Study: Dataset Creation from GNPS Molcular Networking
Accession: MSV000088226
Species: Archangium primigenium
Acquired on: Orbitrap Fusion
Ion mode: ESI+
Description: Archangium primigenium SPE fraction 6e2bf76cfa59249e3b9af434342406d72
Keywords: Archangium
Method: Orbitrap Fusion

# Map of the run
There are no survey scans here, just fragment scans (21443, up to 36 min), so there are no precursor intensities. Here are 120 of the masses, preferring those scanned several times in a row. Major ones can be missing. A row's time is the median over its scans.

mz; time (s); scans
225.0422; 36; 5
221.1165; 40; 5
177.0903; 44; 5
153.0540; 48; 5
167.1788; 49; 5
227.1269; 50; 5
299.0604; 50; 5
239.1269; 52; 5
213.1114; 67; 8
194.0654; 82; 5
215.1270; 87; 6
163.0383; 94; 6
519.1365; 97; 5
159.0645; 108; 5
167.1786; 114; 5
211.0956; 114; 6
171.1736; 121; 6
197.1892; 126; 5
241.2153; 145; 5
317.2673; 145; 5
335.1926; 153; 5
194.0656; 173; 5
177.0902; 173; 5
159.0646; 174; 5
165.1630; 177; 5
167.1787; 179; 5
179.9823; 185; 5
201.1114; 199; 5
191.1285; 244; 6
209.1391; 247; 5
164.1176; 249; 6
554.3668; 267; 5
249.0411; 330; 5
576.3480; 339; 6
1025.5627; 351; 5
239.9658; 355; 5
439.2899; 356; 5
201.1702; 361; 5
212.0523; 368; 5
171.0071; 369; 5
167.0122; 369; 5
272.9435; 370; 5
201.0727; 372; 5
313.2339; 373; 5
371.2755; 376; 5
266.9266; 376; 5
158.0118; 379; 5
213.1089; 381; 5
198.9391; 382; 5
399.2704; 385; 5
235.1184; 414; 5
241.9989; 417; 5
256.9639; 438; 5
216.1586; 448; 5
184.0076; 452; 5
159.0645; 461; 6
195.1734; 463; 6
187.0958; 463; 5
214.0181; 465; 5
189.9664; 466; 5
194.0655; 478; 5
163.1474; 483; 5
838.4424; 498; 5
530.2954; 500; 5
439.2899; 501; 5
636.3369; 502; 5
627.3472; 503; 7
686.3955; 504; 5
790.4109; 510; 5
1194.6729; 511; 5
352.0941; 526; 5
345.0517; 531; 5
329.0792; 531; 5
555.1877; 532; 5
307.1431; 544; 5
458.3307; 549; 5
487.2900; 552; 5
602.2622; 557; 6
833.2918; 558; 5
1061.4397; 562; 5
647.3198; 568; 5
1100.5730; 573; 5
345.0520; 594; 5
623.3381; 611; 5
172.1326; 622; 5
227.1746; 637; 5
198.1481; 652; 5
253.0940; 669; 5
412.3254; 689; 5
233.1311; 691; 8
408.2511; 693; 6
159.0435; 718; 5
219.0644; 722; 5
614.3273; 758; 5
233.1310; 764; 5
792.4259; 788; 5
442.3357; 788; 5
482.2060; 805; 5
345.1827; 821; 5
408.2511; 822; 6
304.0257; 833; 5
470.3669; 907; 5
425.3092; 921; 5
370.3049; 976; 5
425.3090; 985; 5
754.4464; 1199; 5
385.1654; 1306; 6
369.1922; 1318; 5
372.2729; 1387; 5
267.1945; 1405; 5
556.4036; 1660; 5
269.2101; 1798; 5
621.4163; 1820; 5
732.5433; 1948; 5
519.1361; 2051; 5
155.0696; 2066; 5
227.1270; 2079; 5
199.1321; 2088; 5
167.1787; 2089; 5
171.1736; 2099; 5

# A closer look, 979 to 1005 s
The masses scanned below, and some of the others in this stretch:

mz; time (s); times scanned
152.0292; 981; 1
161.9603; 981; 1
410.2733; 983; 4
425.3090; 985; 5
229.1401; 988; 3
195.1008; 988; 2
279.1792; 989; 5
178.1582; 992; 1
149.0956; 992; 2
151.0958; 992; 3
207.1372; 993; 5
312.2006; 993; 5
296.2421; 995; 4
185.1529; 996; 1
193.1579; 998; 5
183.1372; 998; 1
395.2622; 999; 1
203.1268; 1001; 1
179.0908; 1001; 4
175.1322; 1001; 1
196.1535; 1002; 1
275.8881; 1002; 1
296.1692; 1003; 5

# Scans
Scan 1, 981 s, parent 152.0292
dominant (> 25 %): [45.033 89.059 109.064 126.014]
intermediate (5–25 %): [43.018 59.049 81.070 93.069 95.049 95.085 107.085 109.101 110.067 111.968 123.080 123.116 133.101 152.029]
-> Formula: undetermined. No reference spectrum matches.

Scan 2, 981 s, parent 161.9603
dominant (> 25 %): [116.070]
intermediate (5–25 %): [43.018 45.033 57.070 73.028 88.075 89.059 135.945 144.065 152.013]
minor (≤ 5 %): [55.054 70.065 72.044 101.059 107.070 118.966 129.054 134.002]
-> Formula: undetermined. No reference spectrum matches.

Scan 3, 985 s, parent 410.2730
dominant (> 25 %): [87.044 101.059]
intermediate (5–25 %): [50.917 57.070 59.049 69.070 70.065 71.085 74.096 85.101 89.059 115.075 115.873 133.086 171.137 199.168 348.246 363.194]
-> Tentative formulas, best first: C19H40NO8+ 0.71. If C19H40NO8+: fragment formulas: 101.059 C5H9O2+, 87.044 C4H7O2+. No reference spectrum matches.

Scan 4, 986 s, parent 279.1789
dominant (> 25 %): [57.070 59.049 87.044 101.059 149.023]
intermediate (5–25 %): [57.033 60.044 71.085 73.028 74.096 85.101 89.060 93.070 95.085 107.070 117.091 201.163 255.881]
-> The ion is C13H27O6+. Estimated probability 0.91.

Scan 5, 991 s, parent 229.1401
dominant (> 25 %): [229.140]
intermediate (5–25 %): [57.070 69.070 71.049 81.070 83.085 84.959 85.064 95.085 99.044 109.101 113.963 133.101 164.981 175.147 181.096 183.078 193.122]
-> Likely formula C10H22O4 ([M+Na]+, ion C10H22NaO4+). Another ion of the same compound would help confirm this. Estimated probability 0.91.

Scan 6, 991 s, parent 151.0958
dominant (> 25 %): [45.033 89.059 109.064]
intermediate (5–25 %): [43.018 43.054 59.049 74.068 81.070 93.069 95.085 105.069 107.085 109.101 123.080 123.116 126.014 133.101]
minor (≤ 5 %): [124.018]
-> Fragments: 89.059 C4H9O2+, 45.033 C2H5O+, 43.018 C2H3O+. The ion is C6H15O4+. Possibly formed in the source. Estimated probability 1.00.

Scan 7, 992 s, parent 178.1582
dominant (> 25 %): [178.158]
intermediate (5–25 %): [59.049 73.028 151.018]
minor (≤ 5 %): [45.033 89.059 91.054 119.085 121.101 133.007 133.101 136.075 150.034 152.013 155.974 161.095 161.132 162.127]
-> Precursor loses NH3 to 161.132, C2H7N to 133.101, C3H9N to 119.085. Assigned product ions: 162.127 C11H16N+, 133.101 C10H13+, 119.085 C9H11+, 91.054 C7H7+. Likely formula C12H19N ([M+H]+, ion C12H20N+).

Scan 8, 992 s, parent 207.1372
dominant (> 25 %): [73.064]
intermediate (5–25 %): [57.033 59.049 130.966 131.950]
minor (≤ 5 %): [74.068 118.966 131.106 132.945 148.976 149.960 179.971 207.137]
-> Ion formula probably C13H19O2+. Estimated probability 0.84.

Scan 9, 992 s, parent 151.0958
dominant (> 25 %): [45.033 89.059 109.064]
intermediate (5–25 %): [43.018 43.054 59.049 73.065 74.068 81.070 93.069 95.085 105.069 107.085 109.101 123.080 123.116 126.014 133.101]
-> Peaks explained: 89.059 C4H9O2+, 59.049 C3H7O+, 45.033 C2H5O+. The ion is C6H15O4+. Possibly formed in the source. Estimated probability 1.00.

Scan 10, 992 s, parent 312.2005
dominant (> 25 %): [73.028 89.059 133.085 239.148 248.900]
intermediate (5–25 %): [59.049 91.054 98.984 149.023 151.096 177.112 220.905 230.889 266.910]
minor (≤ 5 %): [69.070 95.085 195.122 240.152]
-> Peaks explained: 239.148 C10H23O6+, 133.085 C6H13O3+, 91.054 C7H7+, 89.059 C4H9O2+, 73.028 C3H5O2+, 59.049 C3H7O+. Likely formula C13H26O7 ([M+NH4]+, ion C13H30NO7+). Estimated probability 0.95.

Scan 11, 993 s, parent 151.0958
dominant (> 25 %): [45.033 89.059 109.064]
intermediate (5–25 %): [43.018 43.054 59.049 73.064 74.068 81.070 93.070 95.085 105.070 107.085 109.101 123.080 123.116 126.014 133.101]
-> The ion is C6H15O4+. Possibly formed in the source. Estimated probability 1.00.

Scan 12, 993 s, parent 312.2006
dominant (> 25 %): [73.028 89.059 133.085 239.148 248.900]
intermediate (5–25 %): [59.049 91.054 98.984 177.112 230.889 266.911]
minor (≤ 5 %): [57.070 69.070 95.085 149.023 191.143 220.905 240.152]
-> Fragment formulas: 89.059 C4H9O2+, 73.028 C3H5O2+. Likely formula C13H26O7 ([M+NH4]+, ion C13H30NO7+). Estimated probability 0.96.

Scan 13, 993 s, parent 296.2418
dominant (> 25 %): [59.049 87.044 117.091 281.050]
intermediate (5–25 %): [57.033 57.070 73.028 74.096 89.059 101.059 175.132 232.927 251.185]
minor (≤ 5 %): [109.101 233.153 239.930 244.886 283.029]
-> Likely formula C14H30O5 ([M+NH4]+, ion C14H34NO5+). Estimated probability 0.94.

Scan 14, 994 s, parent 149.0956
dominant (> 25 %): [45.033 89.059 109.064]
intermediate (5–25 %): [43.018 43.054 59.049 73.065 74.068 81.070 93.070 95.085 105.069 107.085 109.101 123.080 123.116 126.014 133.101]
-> The ion is C10H13O+. Estimated probability 1.00.

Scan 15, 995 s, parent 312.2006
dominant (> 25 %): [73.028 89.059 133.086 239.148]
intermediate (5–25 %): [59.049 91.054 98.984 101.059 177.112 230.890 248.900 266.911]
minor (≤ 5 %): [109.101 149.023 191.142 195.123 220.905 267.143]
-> Likely formula C13H26O7 ([M+NH4]+, ion C13H30NO7+). Estimated probability 0.96.

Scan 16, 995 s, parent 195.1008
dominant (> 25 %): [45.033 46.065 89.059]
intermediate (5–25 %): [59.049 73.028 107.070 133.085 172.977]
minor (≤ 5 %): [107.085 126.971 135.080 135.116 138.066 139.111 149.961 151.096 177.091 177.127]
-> Likely formula C11H14O3 ([M+H]+, ion C11H15O3+). Estimated probability 0.94.

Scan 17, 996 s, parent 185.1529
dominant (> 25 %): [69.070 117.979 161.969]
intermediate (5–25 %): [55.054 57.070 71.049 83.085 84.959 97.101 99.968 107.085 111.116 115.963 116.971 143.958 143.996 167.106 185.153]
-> Likely formula C11H20O2 ([M+H]+, ion C11H21O2+). Some main peaks are unassigned, so the spectrum may be mixed.

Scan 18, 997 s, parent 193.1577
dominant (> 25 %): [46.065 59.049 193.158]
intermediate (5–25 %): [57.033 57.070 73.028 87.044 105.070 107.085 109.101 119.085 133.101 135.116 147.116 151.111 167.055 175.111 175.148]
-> Precursor loses H2O to 175.148, C2H6O to 147.116. Likely formula C13H20O ([M+H]+, ion C13H21O+). Estimated probability 0.80.

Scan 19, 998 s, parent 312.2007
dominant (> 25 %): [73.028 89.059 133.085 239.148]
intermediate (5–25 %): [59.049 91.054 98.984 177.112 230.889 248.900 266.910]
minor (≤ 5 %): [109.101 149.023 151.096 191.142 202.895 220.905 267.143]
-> Likely formula C13H26O7 ([M+NH4]+, ion C13H30NO7+). Estimated probability 0.96.

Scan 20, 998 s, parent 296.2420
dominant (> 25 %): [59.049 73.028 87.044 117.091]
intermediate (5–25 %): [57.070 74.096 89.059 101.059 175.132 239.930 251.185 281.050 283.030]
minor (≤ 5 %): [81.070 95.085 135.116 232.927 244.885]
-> Fragment formulas: 251.185 C12H27O5+, 117.091 C6H13O2+, 101.059 C5H9O2+, 87.044 C4H7O2+, 73.028 C3H5O2+, 59.049 C3H7O+. Likely formula C14H30O5 ([M+NH4]+, ion C14H34NO5+). Estimated probability 0.95.

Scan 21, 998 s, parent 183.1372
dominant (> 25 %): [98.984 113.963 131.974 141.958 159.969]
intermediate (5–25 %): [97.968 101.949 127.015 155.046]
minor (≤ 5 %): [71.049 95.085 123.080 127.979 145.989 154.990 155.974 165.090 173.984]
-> Likely formula C11H18O2 ([M+H]+, ion C11H19O2+). Some main peaks are unassigned, so the spectrum may be mixed.

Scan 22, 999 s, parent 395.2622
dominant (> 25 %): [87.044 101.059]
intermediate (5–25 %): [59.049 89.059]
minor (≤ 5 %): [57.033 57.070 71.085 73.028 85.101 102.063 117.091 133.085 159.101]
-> Ion formula probably C19H39O8+. This spectrum alone may not be enough to confirm it. Estimated probability 0.61.

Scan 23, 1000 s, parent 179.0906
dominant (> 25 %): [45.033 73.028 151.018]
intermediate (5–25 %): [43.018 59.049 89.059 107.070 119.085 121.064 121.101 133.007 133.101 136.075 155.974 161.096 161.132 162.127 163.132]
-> Likely formula C7H14O5 ([M+H]+, ion C7H15O5+).

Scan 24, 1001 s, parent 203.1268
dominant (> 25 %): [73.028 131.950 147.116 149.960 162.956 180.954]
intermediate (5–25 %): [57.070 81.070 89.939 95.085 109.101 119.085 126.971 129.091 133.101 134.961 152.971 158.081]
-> Precursor loses C6H10O4 to 57.070. Ion formula probably C10H19O4+. This spectrum alone may not be enough to confirm it. Some main peaks are unassigned, so the spectrum may be mixed.

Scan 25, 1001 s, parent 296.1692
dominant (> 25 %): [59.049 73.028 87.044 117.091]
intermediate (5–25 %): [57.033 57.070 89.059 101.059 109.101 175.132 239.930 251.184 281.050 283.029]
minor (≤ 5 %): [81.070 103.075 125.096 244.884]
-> Peaks explained: 117.091 C6H13O2+, 59.049 C3H7O+. Likely formula C12H22O7 ([M+NH4]+, ion C12H26NO7+). Estimated probability 0.95.

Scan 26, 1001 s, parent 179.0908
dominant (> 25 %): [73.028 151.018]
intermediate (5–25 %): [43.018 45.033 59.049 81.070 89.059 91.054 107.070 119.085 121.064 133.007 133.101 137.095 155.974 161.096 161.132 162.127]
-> Likely formula C7H14O5 ([M+H]+, ion C7H15O5+). Estimated probability 0.91.

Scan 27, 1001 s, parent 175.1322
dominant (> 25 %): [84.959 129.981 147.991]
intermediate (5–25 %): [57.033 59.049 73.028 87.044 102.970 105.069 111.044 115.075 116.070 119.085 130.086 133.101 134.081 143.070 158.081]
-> Likely formula C9H18O3 ([M+H]+, ion C9H19O3+). Some main peaks are unassigned, so the spectrum may be mixed.

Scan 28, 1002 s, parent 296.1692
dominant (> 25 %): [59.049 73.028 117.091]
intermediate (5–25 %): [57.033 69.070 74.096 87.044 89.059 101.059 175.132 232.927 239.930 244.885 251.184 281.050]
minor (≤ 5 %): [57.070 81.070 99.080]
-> Peaks explained: 117.091 C6H13O2+, 73.028 C3H5O2+, 59.049 C3H7O+. Likely formula C12H22O7 ([M+NH4]+, ion C12H26NO7+). Estimated probability 0.94.

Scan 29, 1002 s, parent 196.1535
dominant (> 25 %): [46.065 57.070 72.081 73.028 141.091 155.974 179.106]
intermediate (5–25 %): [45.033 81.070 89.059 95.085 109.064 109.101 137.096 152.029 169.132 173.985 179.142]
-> Ion formula probably C8H22NO4+. This spectrum alone may not be enough to confirm it. Estimated probability 0.74.

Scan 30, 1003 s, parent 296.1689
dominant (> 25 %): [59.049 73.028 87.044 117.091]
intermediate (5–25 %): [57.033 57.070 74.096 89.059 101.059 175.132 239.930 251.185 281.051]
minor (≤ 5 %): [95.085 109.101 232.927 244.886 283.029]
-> Assigned product ions: 117.091 C6H13O2+, 87.044 C4H7O2+, 73.028 C3H5O2+, 59.049 C3H7O+. Likely formula C12H22O7 ([M+NH4]+, ion C12H26NO7+). Estimated probability 0.95.

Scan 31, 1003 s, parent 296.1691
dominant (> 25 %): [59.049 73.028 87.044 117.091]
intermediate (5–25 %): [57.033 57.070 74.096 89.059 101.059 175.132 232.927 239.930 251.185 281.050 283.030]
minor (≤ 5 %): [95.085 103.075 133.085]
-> Likely formula C12H22O7 ([M+NH4]+, ion C12H26NO7+). Estimated probability 0.95.

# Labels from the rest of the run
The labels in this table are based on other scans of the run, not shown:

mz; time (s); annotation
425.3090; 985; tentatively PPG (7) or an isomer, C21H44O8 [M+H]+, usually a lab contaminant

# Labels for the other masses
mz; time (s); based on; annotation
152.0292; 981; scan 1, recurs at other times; no label (perhaps background, or a peak's tail)
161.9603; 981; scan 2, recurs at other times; no label (perhaps background, or a peak's tail)
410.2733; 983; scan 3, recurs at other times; no label (perhaps background, or a peak's tail)
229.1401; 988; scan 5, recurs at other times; probably C10H22O4 [M+Na]+ (perhaps background, or a peak's tail)
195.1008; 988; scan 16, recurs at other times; probably C11H14O3 [M+H]+ (perhaps background, or a peak's tail)
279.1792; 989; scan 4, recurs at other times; C13H27O6+ (perhaps background, or a peak's tail)
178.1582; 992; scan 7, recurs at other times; probably C12H19N [M+H]+ (perhaps background, or a peak's tail)
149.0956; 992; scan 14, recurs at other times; C10H13O+ (perhaps background, or a peak's tail)
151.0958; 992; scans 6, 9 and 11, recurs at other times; C6H15O4+ (perhaps background, or a peak's tail)
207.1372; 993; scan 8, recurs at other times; tentatively C13H19O2+ (perhaps background, or a peak's tail)
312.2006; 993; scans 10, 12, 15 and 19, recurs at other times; probably C13H26O7 [M+NH4]+ (perhaps background, or a peak's tail)
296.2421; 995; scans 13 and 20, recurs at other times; probably C14H30O5 [M+NH4]+ (perhaps background, or a peak's tail)
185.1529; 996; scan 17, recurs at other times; probably C11H20O2 [M+H]+ (the spectrum may be mixed) (perhaps background, or a peak's tail)
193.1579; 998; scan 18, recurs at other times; probably C13H20O [M+H]+ (perhaps background, or a peak's tail)
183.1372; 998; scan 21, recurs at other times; probably C11H18O2 [M+H]+ (the spectrum may be mixed) (perhaps background, or a peak's tail)
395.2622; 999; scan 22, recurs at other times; tentatively C19H39O8+ (perhaps background, or a peak's tail)
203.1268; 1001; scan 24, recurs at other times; tentatively C10H19O4+ (the spectrum may be mixed) (perhaps background, or a peak's tail)
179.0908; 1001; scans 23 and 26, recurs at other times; probably C7H14O5 [M+H]+ (perhaps background, or a peak's tail)
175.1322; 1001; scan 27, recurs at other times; probably C9H18O3 [M+H]+ (the spectrum may be mixed) (perhaps background, or a peak's tail)
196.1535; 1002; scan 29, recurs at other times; tentatively C8H22NO4+ (perhaps background, or a peak's tail)
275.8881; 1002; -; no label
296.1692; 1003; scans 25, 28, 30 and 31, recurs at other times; probably C12H22O7 [M+NH4]+ (perhaps background, or a peak's tail)